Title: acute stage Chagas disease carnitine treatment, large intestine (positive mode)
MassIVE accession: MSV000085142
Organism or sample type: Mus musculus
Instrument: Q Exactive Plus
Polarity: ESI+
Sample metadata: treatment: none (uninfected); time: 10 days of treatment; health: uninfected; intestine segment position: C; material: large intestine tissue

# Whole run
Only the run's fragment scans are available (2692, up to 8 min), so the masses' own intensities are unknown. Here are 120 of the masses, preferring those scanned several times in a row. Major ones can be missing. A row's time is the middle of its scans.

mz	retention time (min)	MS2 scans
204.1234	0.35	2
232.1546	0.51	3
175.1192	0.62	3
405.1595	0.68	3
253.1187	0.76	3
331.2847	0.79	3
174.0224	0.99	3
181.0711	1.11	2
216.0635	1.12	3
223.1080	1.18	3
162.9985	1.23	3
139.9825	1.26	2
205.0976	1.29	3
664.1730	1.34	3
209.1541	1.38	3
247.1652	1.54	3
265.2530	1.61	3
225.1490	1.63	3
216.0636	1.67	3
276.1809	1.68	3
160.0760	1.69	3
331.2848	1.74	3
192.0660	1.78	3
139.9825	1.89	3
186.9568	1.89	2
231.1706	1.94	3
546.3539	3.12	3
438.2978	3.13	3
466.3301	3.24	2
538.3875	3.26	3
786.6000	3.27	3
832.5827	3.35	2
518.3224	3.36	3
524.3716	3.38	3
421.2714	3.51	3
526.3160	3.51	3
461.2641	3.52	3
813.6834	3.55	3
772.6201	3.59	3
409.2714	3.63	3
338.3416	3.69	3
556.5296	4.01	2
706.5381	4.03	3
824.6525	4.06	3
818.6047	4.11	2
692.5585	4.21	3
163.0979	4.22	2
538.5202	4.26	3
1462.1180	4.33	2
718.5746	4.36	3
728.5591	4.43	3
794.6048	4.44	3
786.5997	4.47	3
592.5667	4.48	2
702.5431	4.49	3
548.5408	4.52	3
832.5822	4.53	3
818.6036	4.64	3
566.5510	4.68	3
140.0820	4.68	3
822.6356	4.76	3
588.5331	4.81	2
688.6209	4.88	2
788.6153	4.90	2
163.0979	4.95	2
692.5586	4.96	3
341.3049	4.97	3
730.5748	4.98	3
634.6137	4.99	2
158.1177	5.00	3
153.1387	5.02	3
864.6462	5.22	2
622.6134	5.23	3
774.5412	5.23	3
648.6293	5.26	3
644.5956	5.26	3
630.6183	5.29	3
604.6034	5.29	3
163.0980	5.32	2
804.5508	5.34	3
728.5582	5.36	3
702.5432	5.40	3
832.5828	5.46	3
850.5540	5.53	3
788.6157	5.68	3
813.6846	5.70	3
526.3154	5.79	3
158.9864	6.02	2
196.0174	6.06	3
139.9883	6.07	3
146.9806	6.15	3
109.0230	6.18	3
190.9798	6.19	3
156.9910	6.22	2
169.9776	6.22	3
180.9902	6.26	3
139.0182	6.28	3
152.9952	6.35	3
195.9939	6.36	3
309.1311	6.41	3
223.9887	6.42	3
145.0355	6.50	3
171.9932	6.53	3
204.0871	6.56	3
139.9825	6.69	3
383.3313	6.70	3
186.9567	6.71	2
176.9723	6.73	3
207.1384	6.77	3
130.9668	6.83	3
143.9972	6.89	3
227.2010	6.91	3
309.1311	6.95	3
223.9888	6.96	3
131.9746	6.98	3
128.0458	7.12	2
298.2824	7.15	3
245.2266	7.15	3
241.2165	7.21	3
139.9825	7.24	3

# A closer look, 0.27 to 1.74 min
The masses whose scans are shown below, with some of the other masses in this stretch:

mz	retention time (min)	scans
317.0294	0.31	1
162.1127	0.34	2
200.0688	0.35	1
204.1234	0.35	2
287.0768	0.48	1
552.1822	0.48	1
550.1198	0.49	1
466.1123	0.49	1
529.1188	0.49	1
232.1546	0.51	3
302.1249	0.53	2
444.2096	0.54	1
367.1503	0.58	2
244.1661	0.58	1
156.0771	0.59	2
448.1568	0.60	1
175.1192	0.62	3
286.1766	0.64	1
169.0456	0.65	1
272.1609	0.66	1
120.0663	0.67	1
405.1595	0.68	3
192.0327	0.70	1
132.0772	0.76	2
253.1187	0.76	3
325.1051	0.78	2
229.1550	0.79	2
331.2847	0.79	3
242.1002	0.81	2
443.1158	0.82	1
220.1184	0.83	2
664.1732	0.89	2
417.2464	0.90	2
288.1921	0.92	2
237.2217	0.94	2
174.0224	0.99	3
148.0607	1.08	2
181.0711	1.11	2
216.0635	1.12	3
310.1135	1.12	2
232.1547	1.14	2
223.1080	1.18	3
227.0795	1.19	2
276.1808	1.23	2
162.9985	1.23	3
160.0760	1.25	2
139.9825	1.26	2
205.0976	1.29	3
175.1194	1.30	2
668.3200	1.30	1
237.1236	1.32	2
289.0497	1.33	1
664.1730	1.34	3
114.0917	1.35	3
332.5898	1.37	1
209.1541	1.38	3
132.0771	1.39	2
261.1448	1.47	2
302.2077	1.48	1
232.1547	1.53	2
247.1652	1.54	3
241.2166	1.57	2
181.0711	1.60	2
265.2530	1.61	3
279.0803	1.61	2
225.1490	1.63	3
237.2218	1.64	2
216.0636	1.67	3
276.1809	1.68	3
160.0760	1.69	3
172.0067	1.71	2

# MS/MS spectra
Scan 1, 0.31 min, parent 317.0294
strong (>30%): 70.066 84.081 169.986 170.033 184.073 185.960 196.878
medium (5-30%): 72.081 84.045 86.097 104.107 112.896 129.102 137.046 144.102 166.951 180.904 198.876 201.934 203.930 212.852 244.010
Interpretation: Small ions: 104.107 C5H14NO+, 86.097 C5H12N+, 84.081 C5H10N+, 84.045 C4H6NO+, 72.081 C4H10N+, 70.066 C4H8N+.

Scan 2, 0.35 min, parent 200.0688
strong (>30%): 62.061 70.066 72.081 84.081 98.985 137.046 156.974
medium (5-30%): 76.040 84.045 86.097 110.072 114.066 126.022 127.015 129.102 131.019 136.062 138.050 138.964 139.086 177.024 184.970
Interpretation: Ion formula probably C7H15KNO3+. Another ion of the same compound would help confirm this.
Peaks:
  m/z 62.061 C2H8NO+ (C5H7KO2 lost)
  m/z 70.066 C4H8N+ (C3H7KO3 lost)
  m/z 72.081 C4H10N+ (C3H5KO3 lost)
  m/z 76.040 C2H6NO2+ (C5H9KO lost)
  m/z 84.045 C4H6NO+
  m/z 84.081 C5H10N+ (C2H5KO3 lost)
  m/z 86.097 C5H12N+ (C2H3KO3 lost)
  m/z 98.985 C2H4KO2+ (C5H11NO lost)
  m/z 127.015 C4H8KO2+ (C3H7NO lost)

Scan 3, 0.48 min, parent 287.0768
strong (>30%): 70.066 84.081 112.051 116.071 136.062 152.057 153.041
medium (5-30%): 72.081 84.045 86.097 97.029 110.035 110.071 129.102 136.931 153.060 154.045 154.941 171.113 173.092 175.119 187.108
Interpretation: Small ions: 116.071 C5H10NO2+, 112.051 C4H6N3O+, 110.071 C5H8N3+, 110.035 C4H4N3O+, 97.029 C5H5O2+, 86.097 C5H12N+, 84.081 C5H10N+, 84.045 C4H6NO+, 72.081 C4H10N+, 70.066 C4H8N+.

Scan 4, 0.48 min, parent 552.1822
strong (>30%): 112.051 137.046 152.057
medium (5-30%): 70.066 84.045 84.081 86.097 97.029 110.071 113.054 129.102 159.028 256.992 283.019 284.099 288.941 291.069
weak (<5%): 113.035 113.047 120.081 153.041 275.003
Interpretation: Small ions: 112.051 C4H6N3O+, 110.071 C5H8N3+, 97.029 C5H5O2+, 86.097 C5H12N+, 84.081 C5H10N+, 84.045 C4H6NO+, 70.066 C4H8N+.

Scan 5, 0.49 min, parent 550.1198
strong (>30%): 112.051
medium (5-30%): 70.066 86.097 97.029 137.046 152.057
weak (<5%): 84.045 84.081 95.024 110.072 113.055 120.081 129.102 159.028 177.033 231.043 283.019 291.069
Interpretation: Small ions: 112.051 C4H6N3O+, 97.029 C5H5O2+, 86.097 C5H12N+, 70.066 C4H8N+.

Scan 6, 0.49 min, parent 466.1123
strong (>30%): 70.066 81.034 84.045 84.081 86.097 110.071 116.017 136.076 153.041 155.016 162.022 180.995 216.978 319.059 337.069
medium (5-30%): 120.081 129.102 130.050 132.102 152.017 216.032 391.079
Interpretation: Neutral losses: C2H5NO2 to 391.079, C5H7NO3 to 337.069. Small ions: 130.050 C5H8NO3+, 120.081 C8H10N+, 110.071 C5H8N3+, 86.097 C5H12N+, 84.081 C5H10N+, 84.045 C4H6NO+, 81.034 C5H5O+, 70.066 C4H8N+.

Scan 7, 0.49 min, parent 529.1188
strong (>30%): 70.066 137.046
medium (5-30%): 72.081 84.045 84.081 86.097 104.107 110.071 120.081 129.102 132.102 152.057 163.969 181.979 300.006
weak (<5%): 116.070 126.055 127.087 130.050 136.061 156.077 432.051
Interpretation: Small ions: 120.081 C8H10N+, 110.071 C5H8N3+, 104.107 C5H14NO+, 86.097 C5H12N+, 84.081 C5H10N+, 84.045 C4H6NO+, 72.081 C4H10N+, 70.066 C4H8N+.

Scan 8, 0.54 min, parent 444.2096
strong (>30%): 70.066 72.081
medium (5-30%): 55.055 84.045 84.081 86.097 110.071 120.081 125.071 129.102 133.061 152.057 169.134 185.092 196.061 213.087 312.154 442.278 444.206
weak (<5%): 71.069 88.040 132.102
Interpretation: Ion formula probably C18H30N5O8+. Another ion of the same compound would help confirm this.
Peaks:
  m/z 55.055 C4H7+
  m/z 70.066 C4H8N+
  m/z 72.081 C4H10N+
  m/z 84.045 C4H6NO+
  m/z 84.081 C5H10N+
  m/z 86.097 C5H12N+
  m/z 88.040 C3H6NO2+
  m/z 110.071 C5H8N3+
  m/z 120.081 C8H10N+
  m/z 125.071 C6H9N2O+
  m/z 129.102 C6H13N2O+
  m/z 132.102 C6H14NO2+
  m/z 133.061 C4H9N2O3+
  m/z 152.057 C5H6N5O+
  m/z 169.134 C9H17N2O+
  m/z 185.092 C8H13N2O3+
  m/z 196.061 C9H10NO4+
  m/z 213.087 C9H13N2O4+
  m/z 444.206 C18H30N5O8+ precursor

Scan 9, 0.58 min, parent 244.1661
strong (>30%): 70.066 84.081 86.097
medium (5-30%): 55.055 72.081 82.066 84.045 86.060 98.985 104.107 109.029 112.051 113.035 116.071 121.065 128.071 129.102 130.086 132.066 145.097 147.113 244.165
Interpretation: Likely formula C11H21N3O3 ([M+H]+, ion C11H22N3O3+). Likely class: Carboxylic acids and derivatives.
Possible structures for C11H21N3O3 [M+H]+ (probability):
  prolyllysine, NCCCCC(NC(=O)C1CCCN1)C(=O)O (6%)
  Lysylproline, NCCCCC(N)C(=O)N1CCCC1C(=O)O (6%)
  none of these (88%)
Peaks:
  m/z 55.055 C4H7+ (C7H15N3O3 lost)
  m/z 70.066 C4H8N+ (C7H14N2O3 lost)
  m/z 72.081 C4H10N+ (C7H12N2O3 lost)
  m/z 82.066 C5H8N+ (C6H14N2O3 lost)
  m/z 84.045 C4H6NO+ (C7H16N2O2 lost)
  m/z 84.081 C5H10N+ (C6H12N2O3 lost)
  m/z 86.060 C4H8NO+ (C7H14N2O2 lost)
  m/z 86.097 C5H12N+ (C6H10N2O3 lost)
  m/z 104.107 C5H14NO+ (C6H8N2O2 lost)
  m/z 109.029 C6H5O2+
  m/z 112.051 C4H6N3O+ (C7H16O2 lost)
  m/z 113.035 C4H5N2O2+ (C7H17NO lost)
  m/z 116.071 C5H10NO2+ (C6H12N2O lost)
  m/z 121.065 C8H9O+
  m/z 128.071 C6H10NO2+ (C5H12N2O lost)
  m/z 129.102 C6H13N2O+ (C5H9NO2 lost)
  m/z 130.086 C6H12NO2+ (C5H10N2O lost)
  m/z 132.066 C5H10NO3+ (C6H12N2 lost)
  m/z 145.097 C6H13N2O2+ (C5H9NO lost)
  m/z 147.113 C6H15N2O2+ (C5H7NO lost)
  m/z 244.165 C11H22N3O3+ precursor

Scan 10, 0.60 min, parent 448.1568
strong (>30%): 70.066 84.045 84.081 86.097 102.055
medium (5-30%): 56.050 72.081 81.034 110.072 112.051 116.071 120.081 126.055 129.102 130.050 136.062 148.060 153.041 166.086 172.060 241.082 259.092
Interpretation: Likely formula C17H25N3O11 ([M+H]+, ion C17H26N3O11+).
Possible structures for C17H25N3O11 [M+H]+ (probability):
  CC(=O)NC(CCC(=O)O)C(=O)NC(CCC(=O)O)C(=O)NC(CCC(=O)O)C(=O)O (in silico) (13%)
  none of these (87%)
Peaks:
  m/z 56.050 C3H6N+
  m/z 70.066 C4H8N+
  m/z 72.081 C4H10N+
  m/z 81.034 C5H5O+
  m/z 84.045 C4H6NO+
  m/z 84.081 C5H10N+
  m/z 86.097 C5H12N+
  m/z 102.055 C4H8NO2+
  m/z 110.072 C5H8N3+
  m/z 112.051 C4H6N3O+
  m/z 116.071 C5H10NO2+
  m/z 120.081 C8H10N+
  m/z 126.055 C6H8NO2+
  m/z 129.102 C6H13N2O+
  m/z 130.050 C5H8NO3+
  m/z 148.060 C5H10NO4+
  m/z 166.086 C9H12NO2+
  m/z 172.060 C7H10NO4+
  m/z 241.082 C10H13N2O5+
  m/z 259.092 C10H15N2O6+ (C7H11NO5 lost)

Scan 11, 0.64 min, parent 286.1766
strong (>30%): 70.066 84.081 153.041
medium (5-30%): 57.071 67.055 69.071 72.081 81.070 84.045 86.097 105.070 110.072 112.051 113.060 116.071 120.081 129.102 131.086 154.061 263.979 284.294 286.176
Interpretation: Likely formula C13H23N3O4 ([M+H]+, ion C13H24N3O4+).
Peaks:
  m/z 57.071 C4H9+
  m/z 67.055 C5H7+
  m/z 69.071 C5H9+
  m/z 70.066 C4H8N+
  m/z 72.081 C4H10N+
  m/z 81.070 C6H9+
  m/z 84.045 C4H6NO+
  m/z 84.081 C5H10N+
  m/z 86.097 C5H12N+
  m/z 105.070 C8H9+ (C5H15N3O4 lost)
  m/z 110.072 C5H8N3+ (C8H16O4 lost)
  m/z 112.051 C4H6N3O+ (C9H18O3 lost)
  m/z 113.060 C6H9O2+ (C7H15N3O2 lost)
  m/z 116.071 C5H10NO2+ (C8H14N2O2 lost)
  m/z 120.081 C8H10N+ (C5H14N2O4 lost)
  m/z 129.102 C6H13N2O+ (C7H11NO3 lost)
  m/z 131.086 C10H11+
  m/z 154.061 C6H8N3O2+ (C7H16O2 lost)
  m/z 286.176 C13H24N3O4+ precursor

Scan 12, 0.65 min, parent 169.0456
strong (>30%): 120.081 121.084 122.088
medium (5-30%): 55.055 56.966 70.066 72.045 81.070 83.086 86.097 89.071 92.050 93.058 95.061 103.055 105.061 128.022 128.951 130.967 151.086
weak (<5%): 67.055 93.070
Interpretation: Small ions: 55.055 C4H7+.

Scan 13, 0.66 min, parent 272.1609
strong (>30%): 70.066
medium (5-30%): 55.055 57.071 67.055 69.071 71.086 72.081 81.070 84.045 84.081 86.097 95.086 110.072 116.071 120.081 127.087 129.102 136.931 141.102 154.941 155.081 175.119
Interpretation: Likely formula C12H21N3O4 ([M+H]+, ion C12H22N3O4+).
Peaks:
  m/z 55.055 C4H7+
  m/z 57.071 C4H9+
  m/z 67.055 C5H7+
  m/z 69.071 C5H9+
  m/z 70.066 C4H8N+
  m/z 71.086 C5H11+
  m/z 72.081 C4H10N+
  m/z 81.070 C6H9+ (C6H13N3O4 lost)
  m/z 84.045 C4H6NO+ (C8H16N2O3 lost)
  m/z 84.081 C5H10N+ (C7H12N2O4 lost)
  m/z 86.097 C5H12N+ (C7H10N2O4 lost)
  m/z 95.086 C7H11+ (C5H11N3O4 lost)
  m/z 110.072 C5H8N3+ (C7H14O4 lost)
  m/z 116.071 C5H10NO2+ (C7H12N2O2 lost)
  m/z 120.081 C8H10N+ (C4H12N2O4 lost)
  m/z 127.087 C6H11N2O+ (C6H11NO3 lost)
  m/z 129.102 C6H13N2O+ (C6H9NO3 lost)
  m/z 141.102 C7H13N2O+ (C5H9NO3 lost)

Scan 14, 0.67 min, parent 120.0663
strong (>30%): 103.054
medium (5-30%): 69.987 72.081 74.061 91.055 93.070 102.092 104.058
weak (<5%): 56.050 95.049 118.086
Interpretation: Ion formula C4H10NO3+; adduct and structure open.

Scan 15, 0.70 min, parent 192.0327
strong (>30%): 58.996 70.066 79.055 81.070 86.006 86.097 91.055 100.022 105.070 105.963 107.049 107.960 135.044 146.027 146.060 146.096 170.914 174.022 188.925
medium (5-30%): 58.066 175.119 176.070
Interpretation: [M+H]+ of C6H9NO4S; best candidate, uncertain: 2-(carboxymethyl)-1,3-thiazolidine-4-carboxylic acid, O=C(O)CC1NC(C(=O)O)CS1. Much of the strong signal is not assigned to this ion.

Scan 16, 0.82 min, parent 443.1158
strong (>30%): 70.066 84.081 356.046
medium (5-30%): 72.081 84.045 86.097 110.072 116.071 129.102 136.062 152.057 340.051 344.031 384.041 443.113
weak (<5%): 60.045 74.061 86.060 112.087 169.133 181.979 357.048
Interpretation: Small ions: 136.062 C5H6N5+, 116.071 C5H10NO2+, 86.097 C5H12N+, 84.081 C5H10N+, 84.045 C4H6NO+, 72.081 C4H10N+, 70.066 C4H8N+.

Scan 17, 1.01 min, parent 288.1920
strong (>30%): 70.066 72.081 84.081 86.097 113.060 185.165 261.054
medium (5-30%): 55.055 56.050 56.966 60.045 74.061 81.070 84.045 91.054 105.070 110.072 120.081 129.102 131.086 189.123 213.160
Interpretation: Likely formula C13H25N3O4 ([M+H]+, ion C13H26N3O4+).
Peaks:
  m/z 55.055 C4H7+
  m/z 56.050 C3H6N+
  m/z 60.045 C2H6NO+
  m/z 70.066 C4H8N+
  m/z 72.081 C4H10N+
  m/z 74.061 C3H8NO+
  m/z 81.070 C6H9+
  m/z 84.045 C4H6NO+
  m/z 84.081 C5H10N+
  m/z 86.097 C5H12N+
  m/z 91.054 C7H7+
  m/z 105.070 C8H9+
  m/z 110.072 C5H8N3+ (C8H18O4 lost)
  m/z 113.060 C6H9O2+ (C7H17N3O2 lost)
  m/z 120.081 C8H10N+
  m/z 129.102 C6H13N2O+ (C7H13NO3 lost)
  m/z 131.086 C10H11+
  m/z 185.165 C10H21N2O+ (C3H5NO3 lost)
  m/z 189.123 C8H17N2O3+ (C5H9NO lost)
  m/z 213.160 C11H21N2O2+ (C2H5NO2 lost)

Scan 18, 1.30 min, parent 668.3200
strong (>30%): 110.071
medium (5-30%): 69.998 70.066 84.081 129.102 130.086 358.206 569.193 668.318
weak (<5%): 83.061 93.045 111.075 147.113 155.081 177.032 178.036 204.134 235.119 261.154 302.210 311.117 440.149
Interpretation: Likely formula C28H45N9O8S ([M+H]+, ion C28H46N9O8S+).
Possible structures for C28H45N9O8S [M+H]+ (probability):
  CSCCC(NC(C)=O)C(=O)NC(Cc1cnc[nH]1)C(=O)N1CCCC1C(=O)NCC(=O)NCC(=O)NC(CCCCN)C(=O)O (in silico) (18%)
  none of these (82%)
Peaks:
  m/z 70.066 C4H8N+
  m/z 84.081 C5H10N+
  m/z 93.045 C5H5N2+
  m/z 110.071 C5H8N3+
  m/z 129.102 C6H13N2O+
  m/z 130.086 C6H12NO2+
  m/z 147.113 C6H15N2O2+
  m/z 204.134 C8H18N3O3+
  m/z 668.318 C28H46N9O8S+ precursor

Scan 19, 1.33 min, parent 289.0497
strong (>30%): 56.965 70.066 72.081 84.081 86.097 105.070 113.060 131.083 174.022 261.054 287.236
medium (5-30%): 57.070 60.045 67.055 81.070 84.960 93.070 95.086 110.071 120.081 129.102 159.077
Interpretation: Neutral losses: CO to 261.054. Small ions: 159.077 C6H11N2O3+, 120.081 C8H10N+, 105.070 C8H9+, 95.086 C7H11+, 93.070 C7H9+, 86.097 C5H12N+, 84.081 C5H10N+, 81.070 C6H9+, 72.081 C4H10N+, 70.066 C4H8N+, 67.055 C5H7+, 60.045 C2H6NO+, 57.070 C4H9+. Tentative formulas, best first: C10H13N2O6S+ 0.34.

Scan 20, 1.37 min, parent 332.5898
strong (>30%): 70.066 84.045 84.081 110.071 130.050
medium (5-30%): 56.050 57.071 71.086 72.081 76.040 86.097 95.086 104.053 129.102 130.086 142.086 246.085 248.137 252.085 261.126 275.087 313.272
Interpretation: Small ions: 130.050 C5H8NO3+, 110.071 C5H8N3+, 95.086 C7H11+, 86.097 C5H12N+, 84.081 C5H10N+, 84.045 C4H6NO+, 76.040 C2H6NO2+, 72.081 C4H10N+, 71.086 C5H11+, 70.066 C4H8N+, 57.071 C4H9+, 56.050 C3H6N+.

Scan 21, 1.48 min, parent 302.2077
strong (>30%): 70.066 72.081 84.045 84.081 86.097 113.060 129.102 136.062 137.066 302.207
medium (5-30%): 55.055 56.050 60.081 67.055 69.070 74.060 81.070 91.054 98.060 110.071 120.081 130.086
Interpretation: Likely formula C14H27N3O4 ([M+H]+, ion C14H28N3O4+). A better scan would help confirm this.
Peaks:
  m/z 55.055 C4H7+
  m/z 56.050 C3H6N+
  m/z 60.081 C3H10N+
  m/z 67.055 C5H7+
  m/z 69.070 C5H9+
  m/z 70.066 C4H8N+
  m/z 72.081 C4H10N+
  m/z 74.060 C3H8NO+
  m/z 81.070 C6H9+
  m/z 84.045 C4H6NO+
  m/z 84.081 C5H10N+
  m/z 86.097 C5H12N+
  m/z 91.054 C7H7+
  m/z 98.060 C5H8NO+
  m/z 110.071 C5H8N3+ (C9H20O4 lost)
  m/z 113.060 C6H9O2+ (C8H19N3O2 lost)
  m/z 120.081 C8H10N+
  m/z 129.102 C6H13N2O+ (C8H15NO3 lost)
  m/z 130.086 C6H12NO2+ (C8H16N2O2 lost)
  m/z 136.062 C4H10NO4+ (C10H18N2 lost)
  m/z 302.207 C14H28N3O4+ precursor

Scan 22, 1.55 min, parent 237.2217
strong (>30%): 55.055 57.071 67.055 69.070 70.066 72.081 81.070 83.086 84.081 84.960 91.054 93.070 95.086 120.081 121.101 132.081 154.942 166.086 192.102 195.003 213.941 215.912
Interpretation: Small ions: 121.101 C9H13+, 95.086 C7H11+, 93.070 C7H9+, 83.086 C6H11+, 81.070 C6H9+, 69.070 C5H9+, 67.055 C5H7+, 57.071 C4H9+, 55.055 C4H7+.

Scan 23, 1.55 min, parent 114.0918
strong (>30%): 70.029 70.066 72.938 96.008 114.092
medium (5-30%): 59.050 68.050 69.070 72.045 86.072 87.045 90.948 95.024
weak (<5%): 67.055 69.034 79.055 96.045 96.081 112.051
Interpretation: Likely formula C6H11NO ([M+H]+, ion C6H12NO+).
Possible structures (probability):
  Aminocaproic acid, NCCCCCC(=O)O as [M+H-H2O]+ (7%)
  2,4,5-trimethyl-2,5-dihydro-1,3-oxazole, CC1=NC(C)OC1C as [M+H]+ (4%)
  2-[[(1E)-buta-1,3-dienyl]amino]ethanol, C=CC=CNCCO as [M+H]+ (3%)
  none of these (86%)
Peaks:
  m/z 59.050 C3H7O+ (C3H5N lost)
  m/z 68.050 C4H6N+ (C2H6O lost)
  m/z 69.034 C4H5O+ (C2H7N lost)
  m/z 69.070 C5H9+ (CH3NO lost)
  m/z 70.029 C3H4NO+ (C3H8 lost)
  m/z 70.066 C4H8N+ (C2H4O lost)
  m/z 72.045 C3H6NO+ (C3H6 lost)
  m/z 114.092 C6H12NO+ precursor

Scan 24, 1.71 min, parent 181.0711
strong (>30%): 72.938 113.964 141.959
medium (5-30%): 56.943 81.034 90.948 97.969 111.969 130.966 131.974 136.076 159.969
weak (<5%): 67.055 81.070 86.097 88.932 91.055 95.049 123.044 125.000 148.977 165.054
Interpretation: Ion formula probably C7H9N4O2+. This spectrum alone may not be enough to confirm it. Much of the strong signal is not assigned to this ion.

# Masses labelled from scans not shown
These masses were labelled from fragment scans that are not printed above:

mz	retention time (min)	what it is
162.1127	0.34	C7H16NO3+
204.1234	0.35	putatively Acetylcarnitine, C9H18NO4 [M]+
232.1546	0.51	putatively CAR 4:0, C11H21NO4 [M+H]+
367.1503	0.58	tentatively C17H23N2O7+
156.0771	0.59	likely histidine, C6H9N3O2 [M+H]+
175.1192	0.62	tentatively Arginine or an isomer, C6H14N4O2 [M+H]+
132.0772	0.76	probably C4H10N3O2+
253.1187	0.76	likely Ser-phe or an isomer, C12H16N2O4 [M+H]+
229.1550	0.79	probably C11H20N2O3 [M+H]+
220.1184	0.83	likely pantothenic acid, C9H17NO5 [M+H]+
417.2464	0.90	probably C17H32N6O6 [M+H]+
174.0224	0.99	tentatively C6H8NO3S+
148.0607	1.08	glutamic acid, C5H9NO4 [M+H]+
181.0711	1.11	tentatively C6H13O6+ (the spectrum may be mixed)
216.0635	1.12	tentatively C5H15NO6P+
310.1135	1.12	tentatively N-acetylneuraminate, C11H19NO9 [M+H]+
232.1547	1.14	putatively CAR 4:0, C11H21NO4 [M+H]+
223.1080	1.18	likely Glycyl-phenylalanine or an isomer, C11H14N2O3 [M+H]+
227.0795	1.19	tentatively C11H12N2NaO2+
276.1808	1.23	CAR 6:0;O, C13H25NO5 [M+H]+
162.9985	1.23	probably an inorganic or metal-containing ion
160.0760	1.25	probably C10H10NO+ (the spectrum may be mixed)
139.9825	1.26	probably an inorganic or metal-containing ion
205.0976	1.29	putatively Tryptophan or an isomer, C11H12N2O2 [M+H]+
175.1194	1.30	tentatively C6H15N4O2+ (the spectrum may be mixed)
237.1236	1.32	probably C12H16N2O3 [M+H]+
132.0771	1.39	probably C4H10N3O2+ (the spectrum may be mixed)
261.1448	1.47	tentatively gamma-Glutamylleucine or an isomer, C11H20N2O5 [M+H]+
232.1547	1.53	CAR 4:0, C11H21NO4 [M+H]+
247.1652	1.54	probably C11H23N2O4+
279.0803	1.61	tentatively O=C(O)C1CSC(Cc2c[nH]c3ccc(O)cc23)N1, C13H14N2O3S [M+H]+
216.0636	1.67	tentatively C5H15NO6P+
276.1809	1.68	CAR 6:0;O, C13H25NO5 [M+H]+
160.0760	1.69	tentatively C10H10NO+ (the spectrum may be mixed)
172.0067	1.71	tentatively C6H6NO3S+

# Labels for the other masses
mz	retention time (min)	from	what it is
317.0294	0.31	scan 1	unlabelled
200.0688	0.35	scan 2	tentatively C7H15KNO3+
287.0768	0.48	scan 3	unlabelled
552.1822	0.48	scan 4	unlabelled
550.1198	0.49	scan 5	unlabelled
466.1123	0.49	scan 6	unlabelled
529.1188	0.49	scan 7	unlabelled
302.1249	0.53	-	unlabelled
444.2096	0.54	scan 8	tentatively C18H30N5O8+
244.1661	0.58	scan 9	probably C11H21N3O3 [M+H]+
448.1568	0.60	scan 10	probably C17H25N3O11 [M+H]+
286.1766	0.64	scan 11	probably C13H23N3O4 [M+H]+
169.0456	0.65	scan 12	unlabelled
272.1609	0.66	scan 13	probably C12H21N3O4 [M+H]+
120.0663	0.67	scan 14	probably C4H10NO3+
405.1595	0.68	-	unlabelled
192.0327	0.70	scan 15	tentatively 2-(carboxymethyl)-1,3-thiazolidine-4-carboxylic acid, C6H9NO4S [M+H]+ (the spectrum may be mixed)
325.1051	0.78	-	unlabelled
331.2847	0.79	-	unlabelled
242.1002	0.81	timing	probably [M+Na]+ of the molecule that gives 220.1184 (likely pantothenic acid)
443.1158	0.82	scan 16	unlabelled
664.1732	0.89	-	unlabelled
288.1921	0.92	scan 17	probably C13H25N3O4 [M+H]+
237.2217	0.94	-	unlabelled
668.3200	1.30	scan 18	probably C28H45N9O8S [M+H]+
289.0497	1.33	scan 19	unlabelled
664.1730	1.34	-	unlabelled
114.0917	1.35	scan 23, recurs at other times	probably C6H11NO [M+H]+ (perhaps background, or a peak's tail)
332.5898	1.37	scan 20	unlabelled
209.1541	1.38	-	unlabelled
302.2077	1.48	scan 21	probably C14H27N3O4 [M+H]+
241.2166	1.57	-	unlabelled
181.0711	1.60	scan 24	tentatively C7H9N4O2+ (the spectrum may be mixed)
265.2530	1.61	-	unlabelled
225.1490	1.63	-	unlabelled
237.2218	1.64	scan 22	unlabelled

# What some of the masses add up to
- At 0.83 min, 2 masses probably come from one molecule, likely pantothenic acid (C9H17NO5): 220.1184 [M+H]+ and 242.1002 [M+Na]+.